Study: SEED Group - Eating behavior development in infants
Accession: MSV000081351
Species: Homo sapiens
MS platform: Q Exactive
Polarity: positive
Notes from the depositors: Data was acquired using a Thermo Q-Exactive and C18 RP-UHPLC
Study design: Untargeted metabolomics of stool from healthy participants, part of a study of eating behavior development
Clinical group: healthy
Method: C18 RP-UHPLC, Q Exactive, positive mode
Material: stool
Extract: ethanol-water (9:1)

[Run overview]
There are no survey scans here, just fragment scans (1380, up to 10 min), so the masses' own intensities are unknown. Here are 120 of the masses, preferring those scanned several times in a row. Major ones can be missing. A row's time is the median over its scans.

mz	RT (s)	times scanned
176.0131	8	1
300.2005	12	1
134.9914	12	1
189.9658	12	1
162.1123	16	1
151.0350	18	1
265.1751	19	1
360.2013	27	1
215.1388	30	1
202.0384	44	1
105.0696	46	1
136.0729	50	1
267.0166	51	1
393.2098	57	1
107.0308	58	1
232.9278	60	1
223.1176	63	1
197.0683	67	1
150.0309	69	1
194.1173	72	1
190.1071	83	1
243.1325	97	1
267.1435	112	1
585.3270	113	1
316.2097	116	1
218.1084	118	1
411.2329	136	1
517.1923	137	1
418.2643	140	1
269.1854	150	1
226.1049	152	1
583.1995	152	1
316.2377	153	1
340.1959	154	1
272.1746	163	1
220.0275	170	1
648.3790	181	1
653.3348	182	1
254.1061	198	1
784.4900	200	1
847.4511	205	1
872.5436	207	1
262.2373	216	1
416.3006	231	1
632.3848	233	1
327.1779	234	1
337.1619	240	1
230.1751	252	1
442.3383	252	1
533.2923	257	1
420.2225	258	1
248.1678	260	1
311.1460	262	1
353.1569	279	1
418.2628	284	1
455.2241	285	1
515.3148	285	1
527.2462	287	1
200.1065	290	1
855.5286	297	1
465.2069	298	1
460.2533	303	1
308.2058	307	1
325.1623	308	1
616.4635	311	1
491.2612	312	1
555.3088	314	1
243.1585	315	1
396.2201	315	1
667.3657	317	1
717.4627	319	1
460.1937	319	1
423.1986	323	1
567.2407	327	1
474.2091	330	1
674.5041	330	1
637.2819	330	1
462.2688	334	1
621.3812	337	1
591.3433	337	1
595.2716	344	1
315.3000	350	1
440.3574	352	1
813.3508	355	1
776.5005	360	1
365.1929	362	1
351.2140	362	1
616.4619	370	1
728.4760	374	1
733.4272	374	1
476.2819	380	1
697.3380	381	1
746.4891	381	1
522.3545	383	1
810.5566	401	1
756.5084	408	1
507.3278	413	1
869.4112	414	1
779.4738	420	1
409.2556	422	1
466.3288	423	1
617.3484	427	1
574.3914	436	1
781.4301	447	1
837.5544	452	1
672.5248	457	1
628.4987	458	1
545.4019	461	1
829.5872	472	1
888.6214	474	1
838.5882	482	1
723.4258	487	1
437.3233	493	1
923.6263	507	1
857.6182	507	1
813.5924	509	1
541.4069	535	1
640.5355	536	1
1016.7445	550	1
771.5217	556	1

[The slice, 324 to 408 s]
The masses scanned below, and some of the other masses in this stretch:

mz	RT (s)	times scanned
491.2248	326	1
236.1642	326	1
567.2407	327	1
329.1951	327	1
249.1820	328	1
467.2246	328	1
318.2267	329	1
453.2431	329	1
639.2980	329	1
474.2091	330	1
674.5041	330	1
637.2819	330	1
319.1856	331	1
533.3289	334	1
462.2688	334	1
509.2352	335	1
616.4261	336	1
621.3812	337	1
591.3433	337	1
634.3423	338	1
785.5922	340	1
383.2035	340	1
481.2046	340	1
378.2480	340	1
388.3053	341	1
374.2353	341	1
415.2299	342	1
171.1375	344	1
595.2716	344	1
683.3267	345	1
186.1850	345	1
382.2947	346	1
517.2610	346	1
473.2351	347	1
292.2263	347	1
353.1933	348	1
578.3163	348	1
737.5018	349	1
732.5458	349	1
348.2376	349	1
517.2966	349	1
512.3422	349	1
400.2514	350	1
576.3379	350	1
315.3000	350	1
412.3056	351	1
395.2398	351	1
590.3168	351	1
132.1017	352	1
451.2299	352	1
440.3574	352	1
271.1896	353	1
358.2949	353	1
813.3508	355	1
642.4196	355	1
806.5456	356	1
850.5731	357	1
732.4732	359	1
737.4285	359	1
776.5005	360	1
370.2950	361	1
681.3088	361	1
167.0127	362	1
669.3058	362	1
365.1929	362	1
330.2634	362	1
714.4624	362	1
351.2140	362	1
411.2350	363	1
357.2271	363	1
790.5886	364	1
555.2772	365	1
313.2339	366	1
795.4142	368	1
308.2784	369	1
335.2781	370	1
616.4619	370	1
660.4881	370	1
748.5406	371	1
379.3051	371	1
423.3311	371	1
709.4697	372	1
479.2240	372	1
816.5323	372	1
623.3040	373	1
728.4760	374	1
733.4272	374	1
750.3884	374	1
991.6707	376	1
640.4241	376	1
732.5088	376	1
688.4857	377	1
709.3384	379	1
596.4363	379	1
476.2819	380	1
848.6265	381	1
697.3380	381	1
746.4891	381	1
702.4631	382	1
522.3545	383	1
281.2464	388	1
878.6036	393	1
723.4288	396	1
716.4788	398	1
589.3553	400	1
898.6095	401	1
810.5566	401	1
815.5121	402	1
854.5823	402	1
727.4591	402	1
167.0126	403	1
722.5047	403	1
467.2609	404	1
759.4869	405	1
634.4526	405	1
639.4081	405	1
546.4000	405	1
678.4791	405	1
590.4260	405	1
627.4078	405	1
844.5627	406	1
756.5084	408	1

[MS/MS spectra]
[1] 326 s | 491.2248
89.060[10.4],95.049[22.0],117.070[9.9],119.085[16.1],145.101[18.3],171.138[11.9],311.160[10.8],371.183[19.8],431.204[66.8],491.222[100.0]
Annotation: Ion C24H36NaO9+, likely [M+Na]+ of C24H36O9; structure open.
Peak formulas, by exact mass: 491.222 C24H36NaO9+ (precursor); 431.204 C22H32NaO7+ loss of C2H4O2; 371.183 C20H28NaO5+; 311.160 C18H24NaO3+; 171.138 C10H19O2+; 145.101 C11H13+; 119.085 C9H11+; 117.070 C9H9+; 95.049 C6H7O+; 89.060 C4H9O2+

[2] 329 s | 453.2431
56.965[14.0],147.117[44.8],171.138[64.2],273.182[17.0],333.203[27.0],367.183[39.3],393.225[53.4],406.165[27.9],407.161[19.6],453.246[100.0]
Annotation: By mass alone: 171.138 C10H19O2+, 147.117 C11H15+. No formula scored well. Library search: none.

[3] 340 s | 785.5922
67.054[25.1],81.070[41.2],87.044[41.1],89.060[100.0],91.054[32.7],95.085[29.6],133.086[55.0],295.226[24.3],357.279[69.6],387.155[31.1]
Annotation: Ion formula probably C48H81O8+.
Peak formulas, by exact mass: 357.279 C24H37O2+; 295.226 C18H31O3+; 95.085 C7H11+; 91.054 C7H7+; 87.044 C4H7O2+; 81.070 C6H9+; 67.054 C5H7+

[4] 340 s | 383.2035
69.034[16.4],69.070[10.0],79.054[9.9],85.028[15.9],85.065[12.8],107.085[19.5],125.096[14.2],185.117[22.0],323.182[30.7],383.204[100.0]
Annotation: Ion C18H32NaO7+, likely [M+Na]+ of C18H32O7; structure open.
Peak formulas, by exact mass: 383.204 C18H32NaO7+ (precursor); 323.182 C16H28NaO5+ loss of C2H4O2; 185.117 C10H17O3+; 125.096 C8H13O+; 107.085 C8H11+; 85.065 C5H9O+; 85.028 C4H5O2+; 79.054 C6H7+; 69.070 C5H9+; 69.034 C4H5O+

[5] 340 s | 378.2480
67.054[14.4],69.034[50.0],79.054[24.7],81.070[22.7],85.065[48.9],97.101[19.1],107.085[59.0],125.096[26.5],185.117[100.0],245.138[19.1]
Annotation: Comes out with scan 4, and together they fit one molecule, C18H32O7, as [M+Na]+ there and [M+NH4]+ here. That would make the ion C18H36NO7+.
Peak formulas, by exact mass: 245.138 C12H21O5+; 185.117 C10H17O3+; 125.096 C8H13O+; 107.085 C8H11+; 97.101 C7H13+; 85.065 C5H9O+; 81.070 C6H9+; 79.054 C6H7+; 69.034 C4H5O+; 67.054 C5H7+

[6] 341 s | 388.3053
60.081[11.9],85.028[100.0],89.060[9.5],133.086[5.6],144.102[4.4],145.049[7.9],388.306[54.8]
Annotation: CAR 14:0;O, C21H41NO5, [M+H]+; acylcarnitine by its class-specific fragments.
Peak formulas, by exact mass: 388.306 C21H42NO5+ (precursor); 145.049 C6H9O4+; 144.102 C7H14NO2+; 85.028 C4H5O2+; 60.081 C3H10N+

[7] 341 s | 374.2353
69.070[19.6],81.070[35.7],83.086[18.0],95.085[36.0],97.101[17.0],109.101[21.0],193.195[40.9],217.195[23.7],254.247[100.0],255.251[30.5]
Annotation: Ion C19H36NO4S+, likely [M+H]+ of C19H35NO4S; structure open.
Peak formulas, by exact mass: 254.247 C16H32NO+; 217.195 C16H25+; 193.195 C14H25+; 109.101 C8H13+; 97.101 C7H13+; 95.085 C7H11+; 83.086 C6H11+; 81.070 C6H9+; 69.070 C5H9+
Ranked candidates for C19H35NO4S [M+H]+: CCCCCCC=CCCCCCC(CC(=O)O)SCC(N)C(=O)O (in silico) (0.10); something else (0.90)

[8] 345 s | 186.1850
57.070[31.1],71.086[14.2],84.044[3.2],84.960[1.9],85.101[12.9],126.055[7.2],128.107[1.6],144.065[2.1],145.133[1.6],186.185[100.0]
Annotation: Composition C11H24NO+; not identified further.
Peak formulas, by exact mass: 186.185 C11H24NO+ (precursor); 128.107 C7H14NO+ loss of C4H10; 85.101 C6H13+; 71.086 C5H11+; 57.070 C4H9+

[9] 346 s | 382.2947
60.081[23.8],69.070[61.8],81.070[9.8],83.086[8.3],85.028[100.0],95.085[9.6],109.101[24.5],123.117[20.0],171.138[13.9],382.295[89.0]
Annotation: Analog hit: CAR 18:2 | [M+H]+ | delta -42.0470 | -C3H6. So [M+H]+ of C22H39NO4. The link is tentative.
Peak formulas, by exact mass: 382.295 C22H40NO4+ (precursor); 123.117 C9H15+; 109.101 C8H13+; 95.085 C7H11+; 85.028 C4H5O2+; 83.086 C6H11+; 81.070 C6H9+; 69.070 C5H9+; 60.081 C3H10N+

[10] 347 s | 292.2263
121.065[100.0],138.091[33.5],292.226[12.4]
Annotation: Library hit: N-[2-(4-hydroxyphenyl)ethyl]decanamide; C18H29NO2; [M+H]+; C(CC)CCCCCCC(=O)NCCc1ccc(O)cc1.
Peak formulas, by exact mass: 292.226 C18H30NO2+ (precursor); 138.091 C8H12NO+ (piece *NCCc1ccc(O)cc1); 121.065 C8H9O+ (piece *CCc1ccc(O)cc1)

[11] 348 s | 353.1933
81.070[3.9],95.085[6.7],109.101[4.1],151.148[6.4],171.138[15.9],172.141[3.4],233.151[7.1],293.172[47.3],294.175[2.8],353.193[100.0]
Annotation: Ion C17H30NaO6+, likely [M+Na]+ of C17H30O6; structure open.
Peak formulas, by exact mass: 353.193 C17H30NaO6+ (precursor); 293.172 C15H26NaO4+ loss of C2H4O2; 233.151 C13H22NaO2+; 171.138 C10H19O2+; 151.148 C11H19+; 109.101 C8H13+; 95.085 C7H11+; 81.070 C6H9+

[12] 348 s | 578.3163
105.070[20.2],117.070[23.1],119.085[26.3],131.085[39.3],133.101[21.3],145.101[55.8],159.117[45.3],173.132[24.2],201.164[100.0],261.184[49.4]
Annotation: Ion C27H48NO12+, likely [M+NH4]+ of C27H44O12; structure open.
Peak formulas, by exact mass: 261.184 C17H25O2+; 201.164 C15H21+; 173.132 C13H17+; 159.117 C12H15+; 145.101 C11H13+; 131.085 C10H11+; 119.085 C9H11+; 117.070 C9H9+; 105.070 C8H9+

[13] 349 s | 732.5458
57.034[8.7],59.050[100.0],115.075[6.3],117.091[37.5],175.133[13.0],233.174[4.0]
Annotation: C36H74O13, seen as [M+NH4]+; assigned to PPG (12), CC(O)COC(C)COC(C)COC(C)COC(C)COC(C)COC(C)COC(C)COC(C)COC(C)COC(C)COC(C)CO. Likely class: Organooxygen compounds.
Peak formulas, by exact mass: 233.174 C12H25O4+; 175.133 C9H19O3+; 117.091 C6H13O2+; 115.075 C6H11O2+; 59.050 C3H7O+; 57.034 C3H5O+
Ranked candidates for C36H74O13 [M+NH4]+: PPG (12), CC(O)COC(C)COC(C)COC(C)COC(C)COC(C)COC(C)COC(C)COC(C)COC(C)COC(C)COC(C)CO (0.95); something else (0.05)

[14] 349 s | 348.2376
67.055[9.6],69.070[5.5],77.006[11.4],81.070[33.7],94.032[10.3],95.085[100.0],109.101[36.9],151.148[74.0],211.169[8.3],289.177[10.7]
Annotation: Elutes with scan 11, and the two masses fit one molecule, C17H30O6, as [M+Na]+ there and [M+NH4]+ here. The ion is then C17H34NO6+.
Peak formulas, by exact mass: 211.169 C13H23O2+; 151.148 C11H19+; 109.101 C8H13+; 95.085 C7H11+; 81.070 C6H9+; 69.070 C5H9+; 67.055 C5H7+
Ranked candidates for C17H30O6 [M+NH4]+: (3,7-diacetyloxy-2,8-dimethylnonan-5-yl) acetate, CC(=O)OC(CC(OC(C)=O)C(C)C)CC(OC(C)=O)C(C)C (0.11); 2,2-bis(acetyloxymethyl)nonyl acetate, CCCCCCCC(COC(C)=O)(COC(C)=O)COC(C)=O (0.04); something else (0.85)

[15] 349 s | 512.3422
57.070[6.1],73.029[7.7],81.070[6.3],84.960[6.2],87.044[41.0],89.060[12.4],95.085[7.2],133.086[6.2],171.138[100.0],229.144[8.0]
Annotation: Ion C24H50NO10+, likely [M+NH4]+ of C24H46O10; structure open.
Peak formulas, by exact mass: 229.144 C12H21O4+; 171.138 C10H19O2+; 95.085 C7H11+; 89.060 C4H9O2+; 87.044 C4H7O2+; 81.070 C6H9+; 73.029 C3H5O2+; 57.070 C4H9+
Ranked candidates for C24H46O10 [M+NH4]+: CCCCCCCC(=O)OCCOCCOCCOCCOCCOCCOCCOC(C)=O (0.22); CCCCC(CC)C(=O)OCCOCCOCCOCCOCCOCCOCCOC(C)=O (0.11); CCCCCCCC(=O)OCCOCCOCCOCCOCCOCCOCCC(=O)OC (0.09); something else (0.58)

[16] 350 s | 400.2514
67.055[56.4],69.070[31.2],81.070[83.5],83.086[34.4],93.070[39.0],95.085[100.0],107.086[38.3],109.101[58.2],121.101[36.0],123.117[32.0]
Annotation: Ion C21H38NO4S+, likely [M+H]+ of C21H37NO4S; structure open.
Peak formulas, by exact mass: 123.117 C9H15+; 121.101 C9H13+; 109.101 C8H13+; 107.086 C8H11+; 95.085 C7H11+; 93.070 C7H9+; 83.086 C6H11+; 81.070 C6H9+; 69.070 C5H9+; 67.055 C5H7+

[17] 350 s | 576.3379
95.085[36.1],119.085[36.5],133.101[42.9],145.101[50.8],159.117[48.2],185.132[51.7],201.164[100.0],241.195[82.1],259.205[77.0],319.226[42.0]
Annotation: Ion C28H50NO11+, likely [M+NH4]+ of C28H46O11; structure open.
Peak formulas, by exact mass: 319.226 C20H31O3+; 259.205 C18H27O+; 241.195 C18H25+; 201.164 C15H21+; 185.132 C14H17+; 159.117 C12H15+; 145.101 C11H13+; 119.085 C9H11+; 95.085 C7H11+

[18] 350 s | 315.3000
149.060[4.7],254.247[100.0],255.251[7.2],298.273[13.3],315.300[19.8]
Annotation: Ion C18H39N2O2+, likely [M+H]+ of C18H38N2O2; structure open.
Peak formulas, by exact mass: 315.300 C18H39N2O2+ (precursor); 298.273 C18H36NO2+ loss of NH3; 254.247 C16H32NO+ loss of C2H7NO

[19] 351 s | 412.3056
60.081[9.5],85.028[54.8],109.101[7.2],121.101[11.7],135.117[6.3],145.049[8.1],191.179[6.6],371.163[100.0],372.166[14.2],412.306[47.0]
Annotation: CAR 16:2;O, C23H41NO5, [M+H]+; acylcarnitine by its class-specific fragments.
Peak formulas, by exact mass: 412.306 C23H42NO5+ (precursor); 191.179 C14H23+; 145.049 C6H9O4+; 135.117 C10H15+; 121.101 C9H13+; 109.101 C8H13+; 85.028 C4H5O2+; 60.081 C3H10N+

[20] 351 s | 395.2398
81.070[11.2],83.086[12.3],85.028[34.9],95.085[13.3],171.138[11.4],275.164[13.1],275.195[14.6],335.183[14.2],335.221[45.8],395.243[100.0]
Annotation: By mass alone: 171.138 C10H19O2+, 95.085 C7H11+, 85.028 C4H5O2+, 83.086 C6H11+, 81.070 C6H9+. No formula scored well. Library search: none.

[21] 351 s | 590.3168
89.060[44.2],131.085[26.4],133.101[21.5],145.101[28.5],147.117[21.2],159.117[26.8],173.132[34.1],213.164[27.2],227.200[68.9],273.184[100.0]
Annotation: Ion C28H48NO12+, likely [M+NH4]+ of C28H44O12; structure open.
Peak formulas, by exact mass: 273.184 C18H25O2+; 227.200 C14H27O2+; 213.164 C16H21+; 173.132 C13H17+; 159.117 C12H15+; 147.117 C11H15+; 145.101 C11H13+; 131.085 C10H11+; 89.060 C4H9O2+

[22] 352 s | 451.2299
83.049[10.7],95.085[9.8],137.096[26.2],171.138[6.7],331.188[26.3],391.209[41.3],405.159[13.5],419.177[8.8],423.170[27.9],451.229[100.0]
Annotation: Ion C22H36NaO8+, likely [M+Na]+ of C22H36O8; structure open.
Peak formulas, by exact mass: 451.229 C22H36NaO8+ (precursor); 391.209 C20H32NaO6+ loss of C2H4O2; 331.188 C18H28NaO4+; 171.138 C10H19O2+; 137.096 C9H13O+; 95.085 C7H11+; 83.049 C5H7O+

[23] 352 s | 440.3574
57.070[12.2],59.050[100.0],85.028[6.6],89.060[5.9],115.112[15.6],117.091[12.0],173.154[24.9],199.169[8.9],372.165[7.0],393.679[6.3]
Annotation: Ion C22H50NO7+, likely [M+NH4]+ of C22H46O7; structure open. Likely class: Organooxygen compounds.
Peak formulas, by exact mass: 199.169 C12H23O2+; 173.154 C10H21O2+; 117.091 C6H13O2+; 115.112 C7H15O+; 89.060 C4H9O2+; 85.028 C4H5O2+; 59.050 C3H7O+; 57.070 C4H9+
Ranked candidates for C22H46O7 [M+NH4]+: CCCCOCC(C)OCC(C)OCC(C)OCC(C)OCC(C)OCC(C)O (0.09); CCCCOC(C)COC(C)COC(C)COC(C)COC(C)COC(C)CO (0.07); something else (0.84)

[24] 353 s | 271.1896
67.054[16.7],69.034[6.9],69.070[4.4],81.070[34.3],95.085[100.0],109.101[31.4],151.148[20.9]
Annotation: Ion C15H27O4+, likely [M+H]+ of C15H26O4; structure open.
Peak formulas, by exact mass: 151.148 C11H19+; 109.101 C8H13+; 95.085 C7H11+; 81.070 C6H9+; 69.070 C5H9+; 69.034 C4H5O+; 67.054 C5H7+

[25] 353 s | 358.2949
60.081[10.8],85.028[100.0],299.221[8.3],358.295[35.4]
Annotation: acylcarnitine; CAR 13:0; C20H39NO4; [M+H]+.
Peak formulas, by exact mass: 358.295 C20H40NO4+ (precursor); 299.221 C17H31O4+ loss of C3H9N; 85.028 C4H5O2+; 60.081 C3H10N+

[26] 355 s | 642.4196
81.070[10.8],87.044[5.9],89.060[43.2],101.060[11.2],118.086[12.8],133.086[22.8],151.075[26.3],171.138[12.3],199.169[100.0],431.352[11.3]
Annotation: Ion C34H60NO10+, likely [M+NH4]+ of C34H56O10; structure open. This scan alone may not settle the call.
Peak formulas, by exact mass: 431.352 C28H47O3+; 199.169 C12H23O2+; 171.138 C10H19O2+; 151.075 C9H11O2+; 101.060 C5H9O2+; 87.044 C4H7O2+; 81.070 C6H9+

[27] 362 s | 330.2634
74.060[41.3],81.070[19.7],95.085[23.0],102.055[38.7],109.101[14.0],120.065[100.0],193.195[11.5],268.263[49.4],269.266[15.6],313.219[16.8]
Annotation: Composition C18H36NO4+; not identified further. This scan alone may not settle the call.
Peak formulas, by exact mass: 268.263 C17H34NO+ loss of CH2O3; 193.195 C14H25+; 109.101 C8H13+; 95.085 C7H11+; 81.070 C6H9+

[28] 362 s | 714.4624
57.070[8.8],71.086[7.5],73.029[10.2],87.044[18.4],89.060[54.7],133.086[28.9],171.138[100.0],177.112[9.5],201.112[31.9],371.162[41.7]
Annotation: Composition C34H68NO14+; not identified further. Another ion of the same compound would help confirm this.
Peak formulas, by exact mass: 371.162 C25H23O3+; 201.112 C10H17O4+; 177.112 C8H17O4+; 171.138 C10H19O2+; 89.060 C4H9O2+; 87.044 C4H7O2+; 73.029 C3H5O2+; 71.086 C5H11+; 57.070 C4H9+

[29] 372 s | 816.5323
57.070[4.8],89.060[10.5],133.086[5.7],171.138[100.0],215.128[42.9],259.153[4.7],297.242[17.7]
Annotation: Ion C39H78NO16+, likely [M+NH4]+ of C39H74O16; structure open.
Peak formulas, by exact mass: 297.242 C18H33O3+; 259.153 C13H23O5+; 215.128 C11H19O4+; 171.138 C10H19O2+; 89.060 C4H9O2+; 57.070 C4H9+

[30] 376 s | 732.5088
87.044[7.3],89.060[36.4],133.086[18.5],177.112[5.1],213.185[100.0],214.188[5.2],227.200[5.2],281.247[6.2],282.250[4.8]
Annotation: Ion C35H74NO14+, likely [M+NH4]+ of C35H70O14; structure open. Likely class: Fatty Acyls.
Peak formulas, by exact mass: 281.247 C18H33O2+; 227.200 C14H27O2+; 213.185 C13H25O2+; 177.112 C8H17O4+; 89.060 C4H9O2+; 87.044 C4H7O2+
Ranked candidates for C35H70O14 [M+NH4]+: CCCCCCCCCCC(=O)OCCOCCOCCOCCOCCOCCOCCOCCOCCOCCOCCOCCO (in silico) (0.19); something else (0.81)

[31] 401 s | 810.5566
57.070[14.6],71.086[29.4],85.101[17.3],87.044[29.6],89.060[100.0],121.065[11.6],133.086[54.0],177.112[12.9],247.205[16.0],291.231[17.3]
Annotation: [M+NH4]+ of C41H76O14; a weak lead is CCCCCCCCCc1ccc(OCCOCCOCCOCCOCCOCCOCCOCCOCCOCCOCCOCCOCCO)cc1 or something close to it.
Peak formulas, by exact mass: 291.231 C19H31O2+; 247.205 C17H27O+; 177.112 C8H17O4+; 121.065 C8H9O+; 89.060 C4H9O2+; 87.044 C4H7O2+; 85.101 C6H13+; 71.086 C5H11+; 57.070 C4H9+
Ranked candidates for C41H76O14 [M+NH4]+: CCCCCCCCCc1ccc(OCCOCCOCCOCCOCCOCCOCCOCCOCCOCCOCCOCCOCCO)cc1 (0.23); CCCCCCC(C)(C)c1ccc(OCCOCCOCCOCCOCCOCCOCCOCCOCCOCCOCCOCCOCCO)cc1 (0.05); CCC(C)CCC(CC)c1ccc(OCCOCCOCCOCCOCCOCCOCCOCCOCCOCCOCCOCCOCCO)cc1 (0.05); CCCCCC(C)(CC)c1ccc(OCCOCCOCCOCCOCCOCCOCCOCCOCCOCCOCCOCCOCCO)cc1 (0.03); something else (0.64)

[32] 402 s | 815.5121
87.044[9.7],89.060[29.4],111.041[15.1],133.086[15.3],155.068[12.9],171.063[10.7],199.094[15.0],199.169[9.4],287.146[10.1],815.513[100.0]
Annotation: Comes out with scan 31, and the two masses fit one molecule, C41H76O14, as [M+NH4]+ there and [M+Na]+ here. [M+Na]+ of C41H76O14; a weak lead is CCCCCCCCCc1ccc(OCCOCCOCCOCCOCCOCCOCCOCCOCCOCCOCCOCCOCCO)cc1 or something close to it.
Peak formulas, by exact mass: 815.513 C41H76NaO14+ (precursor); 287.146 C12H24NaO6+; 199.169 C12H23O2+; 199.094 C8H16NaO4+; 171.063 C6H12NaO4+; 155.068 C6H12NaO3+; 111.041 C4H8NaO2+; 89.060 C4H9O2+; 87.044 C4H7O2+
Ranked candidates for C41H76O14 [M+Na]+: CCCCCCCCCc1ccc(OCCOCCOCCOCCOCCOCCOCCOCCOCCOCCOCCOCCOCCO)cc1 (0.32); CCCCCCC(C)(C)c1ccc(OCCOCCOCCOCCOCCOCCOCCOCCOCCOCCOCCOCCOCCO)cc1 (0.10); something else (0.58)

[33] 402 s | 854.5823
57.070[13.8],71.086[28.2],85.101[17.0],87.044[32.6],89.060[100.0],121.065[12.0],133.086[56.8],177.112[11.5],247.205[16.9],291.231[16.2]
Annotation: [M+NH4]+ of C43H80O15; a weak lead is CCCCCCCCCc1ccc(OCCOCCOCCOCCOCCOCCOCCOCCOCCOCCOCCOCCOCCOCCO)cc1 or something close to it. Likely class: Phenol ethers.
Peak formulas, by exact mass: 291.231 C19H31O2+; 247.205 C17H27O+; 177.112 C8H17O4+; 121.065 C8H9O+; 89.060 C4H9O2+; 87.044 C4H7O2+; 85.101 C6H13+; 71.086 C5H11+; 57.070 C4H9+
Ranked candidates for C43H80O15 [M+NH4]+: CCCCCCCCCc1ccc(OCCOCCOCCOCCOCCOCCOCCOCCOCCOCCOCCOCCOCCOCCO)cc1 (0.33); CCC(C)CCC(CC)c1ccc(OCCOCCOCCOCCOCCOCCOCCOCCOCCOCCOCCOCCOCCOCCO)cc1 (0.06); CCCCCCC(C)(C)c1ccc(OCCOCCOCCOCCOCCOCCOCCOCCOCCOCCOCCOCCOCCOCCO)cc1 (0.04); something else (0.57)

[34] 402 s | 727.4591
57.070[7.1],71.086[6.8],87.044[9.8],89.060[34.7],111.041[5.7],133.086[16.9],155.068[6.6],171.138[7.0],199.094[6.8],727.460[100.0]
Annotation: Ion C37H68NaO12+, likely [M+Na]+ of C37H68O12; structure open.
Peak formulas, by exact mass: 727.460 C37H68NaO12+ (precursor); 199.094 C8H16NaO4+; 171.138 C10H19O2+; 155.068 C6H12NaO3+; 111.041 C4H8NaO2+; 89.060 C4H9O2+; 87.044 C4H7O2+; 71.086 C5H11+; 57.070 C4H9+
Ranked candidates for C37H68O12 [M+Na]+: CCCCCCC(C)(C)c1ccc(OCCOCCOCCOCCOCCOCCOCCOCCOCCOCCOCCO)cc1 (0.14); CCCCCCCCCc1ccc(OCCOCCOCCOCCOCCOCCOCCOCCOCCOCCOCCO)cc1 (0.06); something else (0.80)

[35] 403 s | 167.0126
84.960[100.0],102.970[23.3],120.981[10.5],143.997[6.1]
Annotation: Likely inorganic or metal-containing ion.

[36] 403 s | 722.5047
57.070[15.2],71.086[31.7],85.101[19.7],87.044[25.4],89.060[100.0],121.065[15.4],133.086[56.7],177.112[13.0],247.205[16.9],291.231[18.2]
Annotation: Comes out with scan 34, and together they fit one molecule, C37H68O12, as [M+Na]+ there and [M+NH4]+ here. [M+NH4]+ of C37H68O12; a weak lead is CCCCCCCCCc1ccc(OCCOCCOCCOCCOCCOCCOCCOCCOCCOCCOCCO)cc1 or something close to it. Likely class: Phenol ethers.
Peak formulas, by exact mass: 291.231 C19H31O2+; 247.205 C17H27O+; 177.112 C8H17O4+; 121.065 C8H9O+; 89.060 C4H9O2+; 87.044 C4H7O2+; 85.101 C6H13+; 71.086 C5H11+; 57.070 C4H9+
Ranked candidates for C37H68O12 [M+NH4]+: CCCCCCCCCc1ccc(OCCOCCOCCOCCOCCOCCOCCOCCOCCOCCOCCO)cc1 (0.37); CCCCCCC(C)(C)c1ccc(OCCOCCOCCOCCOCCOCCOCCOCCOCCOCCOCCO)cc1 (0.11); CCC(C)CCC(CC)c1ccc(OCCOCCOCCOCCOCCOCCOCCOCCOCCOCCOCCO)cc1 (0.06); something else (0.46)

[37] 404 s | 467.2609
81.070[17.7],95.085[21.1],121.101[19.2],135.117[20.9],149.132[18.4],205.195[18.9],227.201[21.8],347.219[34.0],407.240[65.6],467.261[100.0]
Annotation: Ion formula probably C23H40NaO8+.
Peak formulas, by exact mass: 467.261 C23H40NaO8+ (precursor); 407.240 C21H36NaO6+ loss of C2H4O2; 347.219 C19H32NaO4+; 227.201 C14H27O2+; 205.195 C15H25+; 149.132 C11H17+; 135.117 C10H15+; 121.101 C9H13+; 95.085 C7H11+; 81.070 C6H9+

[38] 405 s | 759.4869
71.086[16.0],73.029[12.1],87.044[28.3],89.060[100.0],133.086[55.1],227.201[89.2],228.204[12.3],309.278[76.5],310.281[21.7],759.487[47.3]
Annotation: Ranked ion formulas (unconfirmed): C40H71O13+ 0.53. If right, neutral C40H70O13, [M+H]+. Assuming C40H71O13+: fragment formulas: 309.278 C20H37O2+, 227.201 C14H27O2+, 89.060 C4H9O2+, 87.044 C4H7O2+, 73.029 C3H5O2+, 71.086 C5H11+. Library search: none.

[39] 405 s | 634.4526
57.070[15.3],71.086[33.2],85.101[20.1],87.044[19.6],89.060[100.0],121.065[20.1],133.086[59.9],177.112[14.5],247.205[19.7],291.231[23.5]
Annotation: Level 2: Nonoxynol-9 | C33H60O10 | [M+NH4]+ | CCCCCCCCCc1ccc(OCCOCCOCCOCCOCCOCCOCCOCCOCCO)cc1. Class: Benzenoids / Phenol ethers.
Peak formulas, by exact mass: 291.231 C19H31O2+ (piece *CCOCCOc1ccc(CCCCCCCCC)cc1); 247.205 C17H27O+ (piece *CCOc1ccc(CCCCCCCCC)cc1); 177.112 C8H17O4+ (piece *CCOCCOCCOCCO); 121.065 C8H9O+; 89.060 C4H9O2+ (piece *CCOCCO); 87.044 C4H7O2+; 85.101 C6H13+ (piece *CCCCCC); 71.086 C5H11+ (piece *CCCCC); 57.070 C4H9+ (piece *CCCC)

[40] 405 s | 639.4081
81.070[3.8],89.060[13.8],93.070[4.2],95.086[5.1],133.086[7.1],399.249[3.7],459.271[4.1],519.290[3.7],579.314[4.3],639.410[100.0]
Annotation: Elutes with scan 39, and the two masses fit one molecule, C33H60O10, as [M+NH4]+ there and [M+Na]+ here. From this scan alone: Ion formula probably C35H59O10+. This scan alone may not settle the call.
Peak formulas, by exact mass: 639.410 C35H59O10+ (precursor); 95.086 C7H11+; 93.070 C7H9+; 81.070 C6H9+

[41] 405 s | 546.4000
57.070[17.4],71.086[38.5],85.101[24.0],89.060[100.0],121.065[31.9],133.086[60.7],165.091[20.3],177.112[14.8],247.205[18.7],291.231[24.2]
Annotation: [M+NH4]+ of C29H52O8; a weak lead is CCCCCCCCCc1ccc(OCCOCCOCCOCCOCCOCCOCCO)cc1 or something close to it. Likely class: Benzene and substituted derivatives.
Peak formulas, by exact mass: 291.231 C19H31O2+; 247.205 C17H27O+; 165.091 C10H13O2+; 121.065 C8H9O+; 85.101 C6H13+; 71.086 C5H11+; 57.070 C4H9+
Ranked candidates for C29H52O8 [M+NH4]+: CCCCCCCCCc1ccc(OCCOCCOCCOCCOCCOCCOCCO)cc1 (0.22); CCCCCCC(C)(C)c1ccc(OCCOCCOCCOCCOCCOCCOCCO)cc1 (0.18); something else (0.60)

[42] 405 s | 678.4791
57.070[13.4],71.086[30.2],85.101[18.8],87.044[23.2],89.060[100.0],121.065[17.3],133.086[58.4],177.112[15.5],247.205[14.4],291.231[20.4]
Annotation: [M+NH4]+ of C35H64O11; a weak lead is CCCCCCCCCc1ccc(OCCOCCOCCOCCOCCOCCOCCOCCOCCOCCO)cc1 or something close to it. Likely class: Phenol ethers.
Peak formulas, by exact mass: 291.231 C19H31O2+; 247.205 C17H27O+; 177.112 C8H17O4+; 121.065 C8H9O+; 89.060 C4H9O2+; 87.044 C4H7O2+; 85.101 C6H13+; 71.086 C5H11+; 57.070 C4H9+
Ranked candidates for C35H64O11 [M+NH4]+: CCCCCCCCCc1ccc(OCCOCCOCCOCCOCCOCCOCCOCCOCCOCCO)cc1 (0.18); CCCCCCC(C)(C)c1ccc(OCCOCCOCCOCCOCCOCCOCCOCCOCCOCCO)cc1 (0.14); CC(C)CC(C)CC(C)c1ccc(OCCOCCOCCOCCOCCOCCOCCOCCOCCOCCO)cc1 (0.06); something else (0.62)

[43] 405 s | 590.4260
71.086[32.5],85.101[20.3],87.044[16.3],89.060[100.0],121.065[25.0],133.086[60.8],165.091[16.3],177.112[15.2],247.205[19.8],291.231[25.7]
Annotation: [M+NH4]+ of C31H56O9; a weak lead is CCCCCCCCCc1ccc(OCCOCCOCCOCCOCCOCCOCCOCCO)cc1 or something close to it. Likely class: Phenol ethers.
Peak formulas, by exact mass: 291.231 C19H31O2+; 247.205 C17H27O+; 165.091 C10H13O2+; 121.065 C8H9O+; 87.044 C4H7O2+; 85.101 C6H13+; 71.086 C5H11+
Ranked candidates for C31H56O9 [M+NH4]+: CCCCCCCCCc1ccc(OCCOCCOCCOCCOCCOCCOCCOCCO)cc1 (0.30); CCCCCCC(C)(C)c1ccc(OCCOCCOCCOCCOCCOCCOCCOCCO)cc1 (0.20); something else (0.50)

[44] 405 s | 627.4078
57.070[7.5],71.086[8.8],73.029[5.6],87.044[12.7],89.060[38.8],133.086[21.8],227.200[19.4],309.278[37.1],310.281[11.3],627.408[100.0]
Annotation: [M+Na]+ of C32H60O10; a weak lead is Tween 80, CCCCCCCCC=CCCCCCCCC(=O)OCCOCC(OCCO)C1OCC(OCCO)C1OCCO or something close to it.
Peak formulas, by exact mass: 627.408 C32H60NaO10+ (precursor); 309.278 C20H37O2+; 227.200 C14H27O2+; 89.060 C4H9O2+; 87.044 C4H7O2+; 73.029 C3H5O2+; 71.086 C5H11+; 57.070 C4H9+

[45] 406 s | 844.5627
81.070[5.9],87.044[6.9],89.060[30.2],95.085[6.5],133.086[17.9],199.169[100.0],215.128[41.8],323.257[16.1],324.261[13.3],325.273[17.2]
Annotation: By mass alone: 95.085 C7H11+, 89.060 C4H9O2+, 87.044 C4H7O2+, 81.070 C6H9+. Commonly read as 89.060 (polyethylene glycol unit), though other structures fit. No formula scored well. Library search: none.

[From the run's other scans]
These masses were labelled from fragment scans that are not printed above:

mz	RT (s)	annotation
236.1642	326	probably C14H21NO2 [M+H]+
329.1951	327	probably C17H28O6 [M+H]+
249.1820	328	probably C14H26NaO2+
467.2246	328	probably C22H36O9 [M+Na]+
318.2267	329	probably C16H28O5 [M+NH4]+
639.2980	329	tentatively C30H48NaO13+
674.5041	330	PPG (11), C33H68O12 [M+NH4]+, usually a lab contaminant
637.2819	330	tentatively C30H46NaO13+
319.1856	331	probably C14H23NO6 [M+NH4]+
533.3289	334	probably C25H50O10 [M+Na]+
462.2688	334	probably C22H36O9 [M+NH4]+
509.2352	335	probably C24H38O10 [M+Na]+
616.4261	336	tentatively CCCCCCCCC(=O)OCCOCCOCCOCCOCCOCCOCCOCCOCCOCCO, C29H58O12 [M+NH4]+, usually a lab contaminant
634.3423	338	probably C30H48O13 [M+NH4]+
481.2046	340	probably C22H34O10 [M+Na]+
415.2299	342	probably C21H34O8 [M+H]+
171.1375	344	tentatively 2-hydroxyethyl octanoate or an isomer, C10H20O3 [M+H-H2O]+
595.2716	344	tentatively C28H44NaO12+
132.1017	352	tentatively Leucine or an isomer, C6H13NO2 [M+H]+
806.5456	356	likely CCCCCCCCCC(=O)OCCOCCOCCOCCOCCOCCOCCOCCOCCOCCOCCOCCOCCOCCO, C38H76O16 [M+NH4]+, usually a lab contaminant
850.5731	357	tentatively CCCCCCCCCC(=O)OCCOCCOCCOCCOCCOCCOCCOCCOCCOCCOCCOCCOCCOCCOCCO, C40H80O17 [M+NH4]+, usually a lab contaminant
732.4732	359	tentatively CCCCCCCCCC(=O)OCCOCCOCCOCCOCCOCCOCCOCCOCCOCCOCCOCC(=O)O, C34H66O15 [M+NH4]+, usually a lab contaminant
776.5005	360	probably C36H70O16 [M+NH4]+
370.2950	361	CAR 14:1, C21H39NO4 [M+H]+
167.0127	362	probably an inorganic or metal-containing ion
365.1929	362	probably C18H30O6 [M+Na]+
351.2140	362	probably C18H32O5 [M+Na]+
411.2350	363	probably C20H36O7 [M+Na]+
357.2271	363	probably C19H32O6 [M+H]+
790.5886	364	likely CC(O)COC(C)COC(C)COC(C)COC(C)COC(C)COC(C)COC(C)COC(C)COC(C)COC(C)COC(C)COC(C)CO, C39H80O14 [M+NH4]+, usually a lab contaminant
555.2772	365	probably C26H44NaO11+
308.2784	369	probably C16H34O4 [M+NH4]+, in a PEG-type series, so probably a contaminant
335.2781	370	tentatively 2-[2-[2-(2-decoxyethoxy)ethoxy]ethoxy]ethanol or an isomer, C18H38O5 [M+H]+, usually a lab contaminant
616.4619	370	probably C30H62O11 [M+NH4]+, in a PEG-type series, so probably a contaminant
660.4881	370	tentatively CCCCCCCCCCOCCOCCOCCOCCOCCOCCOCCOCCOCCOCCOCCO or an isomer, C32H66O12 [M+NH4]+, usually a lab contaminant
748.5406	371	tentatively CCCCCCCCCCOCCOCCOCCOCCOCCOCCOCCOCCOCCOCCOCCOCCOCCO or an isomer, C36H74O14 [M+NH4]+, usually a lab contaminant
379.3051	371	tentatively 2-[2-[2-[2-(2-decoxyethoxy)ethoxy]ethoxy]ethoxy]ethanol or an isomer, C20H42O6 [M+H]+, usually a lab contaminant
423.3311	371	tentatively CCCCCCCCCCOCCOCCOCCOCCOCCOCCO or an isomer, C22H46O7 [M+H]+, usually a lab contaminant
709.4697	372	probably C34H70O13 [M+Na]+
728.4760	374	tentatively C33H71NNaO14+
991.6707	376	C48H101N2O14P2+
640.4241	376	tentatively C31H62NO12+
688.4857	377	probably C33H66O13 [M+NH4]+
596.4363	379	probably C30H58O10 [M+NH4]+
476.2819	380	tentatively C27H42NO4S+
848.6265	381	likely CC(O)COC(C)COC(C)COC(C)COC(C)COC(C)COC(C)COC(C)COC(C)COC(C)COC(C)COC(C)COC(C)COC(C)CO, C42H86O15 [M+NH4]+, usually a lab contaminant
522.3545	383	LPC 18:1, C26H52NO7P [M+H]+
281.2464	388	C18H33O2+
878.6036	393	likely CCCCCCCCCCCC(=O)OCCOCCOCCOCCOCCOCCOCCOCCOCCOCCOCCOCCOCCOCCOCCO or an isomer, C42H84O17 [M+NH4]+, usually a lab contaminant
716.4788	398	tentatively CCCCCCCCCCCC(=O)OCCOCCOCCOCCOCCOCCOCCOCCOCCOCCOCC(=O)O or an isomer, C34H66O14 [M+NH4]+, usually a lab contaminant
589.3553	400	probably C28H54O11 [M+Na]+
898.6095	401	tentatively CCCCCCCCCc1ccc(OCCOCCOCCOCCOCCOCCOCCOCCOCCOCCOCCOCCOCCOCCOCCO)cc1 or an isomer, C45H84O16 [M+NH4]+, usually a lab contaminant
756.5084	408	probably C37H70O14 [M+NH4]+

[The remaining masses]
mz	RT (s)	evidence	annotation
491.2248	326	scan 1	probably C24H36O9 [M+Na]+
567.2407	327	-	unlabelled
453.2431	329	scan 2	unlabelled
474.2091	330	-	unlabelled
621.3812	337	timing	probably [M+Na]+ of the molecule that gives 616.4261 (tentatively CCCCCCCCC(=O)OCCOCCOCCOCCOCCOCCOCCOCCOCCOCCO), usually a lab contaminant
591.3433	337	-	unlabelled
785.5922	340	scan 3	tentatively C48H81O8+
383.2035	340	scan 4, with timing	probably [M+Na]+ of the molecule that gives 378.2480 (C18H32O7)
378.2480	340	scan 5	probably C18H32O7 [M+NH4]+
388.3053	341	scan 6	CAR 14:0;O, C21H41NO5 [M+H]+
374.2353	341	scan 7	probably C19H35NO4S [M+H]+
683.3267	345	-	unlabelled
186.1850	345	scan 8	C11H24NO+
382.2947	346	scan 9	probably C22H39NO4 [M+H]+
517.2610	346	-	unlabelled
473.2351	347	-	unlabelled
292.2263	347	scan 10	putatively N-[2-(4-hydroxyphenyl)ethyl]decanamide, C18H29NO2 [M+H]+
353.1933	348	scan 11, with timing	probably [M+Na]+ of the molecule that gives 348.2376 (C17H30O6)
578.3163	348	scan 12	probably C27H44O12 [M+NH4]+
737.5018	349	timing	probably [M+Na]+ of the molecule that gives 732.5458 (PPG (12)), usually a lab contaminant
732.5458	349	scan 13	PPG (12), C36H74O13 [M+NH4]+, usually a lab contaminant
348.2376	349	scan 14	probably C17H30O6 [M+NH4]+
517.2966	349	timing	probably [M+Na]+ of the molecule that gives 512.3422 (C24H46O10)
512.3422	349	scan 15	probably C24H46O10 [M+NH4]+
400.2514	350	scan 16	probably C21H37NO4S [M+H]+
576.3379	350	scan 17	probably C28H46O11 [M+NH4]+
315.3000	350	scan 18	probably C18H38N2O2 [M+H]+
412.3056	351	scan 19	CAR 16:2;O, C23H41NO5 [M+H]+
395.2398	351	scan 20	unlabelled
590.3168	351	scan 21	probably C28H44O12 [M+NH4]+
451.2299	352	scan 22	probably C22H36O8 [M+Na]+
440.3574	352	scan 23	probably C22H46O7 [M+NH4]+, in a PEG-type series, so probably a contaminant
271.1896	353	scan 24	probably C15H26O4 [M+H]+
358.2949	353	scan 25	CAR 13:0, C20H39NO4 [M+H]+
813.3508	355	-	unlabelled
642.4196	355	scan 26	probably C34H56O10 [M+NH4]+
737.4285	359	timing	probably [M+Na]+ of the molecule that gives 732.4732 (C34H66O15), usually a lab contaminant
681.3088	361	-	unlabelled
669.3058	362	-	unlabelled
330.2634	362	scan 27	probably C18H36NO4+
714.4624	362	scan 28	probably C34H68NO14+
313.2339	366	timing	probably [M+Na]+ of the molecule that gives 308.2784 (C16H34O4), in a PEG-type series, so probably a contaminant
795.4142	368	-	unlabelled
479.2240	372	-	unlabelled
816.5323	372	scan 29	probably C39H74O16 [M+NH4]+
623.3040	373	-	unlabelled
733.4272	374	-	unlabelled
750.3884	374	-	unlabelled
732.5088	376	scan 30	probably C35H70O14 [M+NH4]+
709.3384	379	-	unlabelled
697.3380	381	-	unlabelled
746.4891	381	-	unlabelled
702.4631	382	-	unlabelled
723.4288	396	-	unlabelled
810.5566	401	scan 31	tentatively CCCCCCCCCc1ccc(OCCOCCOCCOCCOCCOCCOCCOCCOCCOCCOCCOCCOCCO)cc1 or an isomer, C41H76O14 [M+NH4]+, usually a lab contaminant
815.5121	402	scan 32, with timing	probably [M+Na]+ of the molecule that gives 810.5566 (C41H76O14), usually a lab contaminant
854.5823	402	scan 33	tentatively CCCCCCCCCc1ccc(OCCOCCOCCOCCOCCOCCOCCOCCOCCOCCOCCOCCOCCOCCO)cc1 or an isomer, C43H80O15 [M+NH4]+, usually a lab contaminant
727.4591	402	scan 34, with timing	probably [M+Na]+ of the molecule that gives 722.5047 (C37H68O12), usually a lab contaminant
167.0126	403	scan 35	probably an inorganic or metal-containing ion
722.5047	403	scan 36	tentatively CCCCCCCCCc1ccc(OCCOCCOCCOCCOCCOCCOCCOCCOCCOCCOCCO)cc1 or an isomer, C37H68O12 [M+NH4]+, usually a lab contaminant
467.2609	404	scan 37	tentatively C23H40NaO8+
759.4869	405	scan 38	unlabelled
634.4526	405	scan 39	putatively Nonoxynol-9, C33H60O10 [M+NH4]+, usually a lab contaminant
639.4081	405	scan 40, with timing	tentatively C35H59O10+, though it may just be [M+Na]+ of the molecule that gives 634.4526 (putatively Nonoxynol-9), usually a lab contaminant
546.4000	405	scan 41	tentatively CCCCCCCCCc1ccc(OCCOCCOCCOCCOCCOCCOCCO)cc1 or an isomer, C29H52O8 [M+NH4]+, usually a lab contaminant
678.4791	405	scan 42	tentatively CCCCCCCCCc1ccc(OCCOCCOCCOCCOCCOCCOCCOCCOCCOCCO)cc1 or an isomer, C35H64O11 [M+NH4]+, usually a lab contaminant
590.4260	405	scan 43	tentatively CCCCCCCCCc1ccc(OCCOCCOCCOCCOCCOCCOCCOCCO)cc1 or an isomer, C31H56O9 [M+NH4]+, usually a lab contaminant
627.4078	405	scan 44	tentatively Tween 80 or an isomer, C32H60O10 [M+Na]+, usually a lab contaminant
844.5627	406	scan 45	unlabelled

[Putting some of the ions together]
- At 336 s, 2 masses probably come from one molecule, tentatively CCCCCCCCC(=O)OCCOCCOCCOCCOCCOCCOCCOCCOCCOCCO (C29H58O12), usually a lab contaminant: 616.4261 [M+NH4]+ and 621.3812 [M+Na]+.
- At 340 s, 2 masses probably come from one molecule, C18H32O7: 378.2480 [M+NH4]+ and 383.2035 [M+Na]+.
- At 349 s, 2 masses probably come from one molecule, PPG (12) (C36H74O13), usually a lab contaminant: 732.5458 [M+NH4]+ and 737.5018 [M+Na]+.
- At 349 s, 2 masses probably come from one molecule, C17H30O6: 348.2376 [M+NH4]+ and 353.1933 [M+Na]+.
- At 349 s, 2 masses probably come from one molecule, C24H46O10: 512.3422 [M+NH4]+ and 517.2966 [M+Na]+.
- At 359 s, 2 masses probably come from one molecule, tentatively CCCCCCCCCC(=O)OCCOCCOCCOCCOCCOCCOCCOCCOCCOCCOCCOCC(=O)O (C34H66O15), usually a lab contaminant: 732.4732 [M+NH4]+ and 737.4285 [M+Na]+.
- At 369 s, 2 masses probably come from one molecule, C16H34O4, in a PEG-type series, so probably a contaminant: 308.2784 [M+NH4]+ and 313.2339 [M+Na]+.
- At 401 s, 2 masses probably come from one molecule, tentatively CCCCCCCCCc1ccc(OCCOCCOCCOCCOCCOCCOCCOCCOCCOCCOCCOCCOCCO)cc1 or an isomer (C41H76O14), usually a lab contaminant: 810.5566 [M+NH4]+ and 815.5121 [M+Na]+.
- At 403 s, 2 masses probably come from one molecule, tentatively CCCCCCCCCc1ccc(OCCOCCOCCOCCOCCOCCOCCOCCOCCOCCOCCO)cc1 or an isomer (C37H68O12), usually a lab contaminant: 722.5047 [M+NH4]+ and 727.4591 [M+Na]+.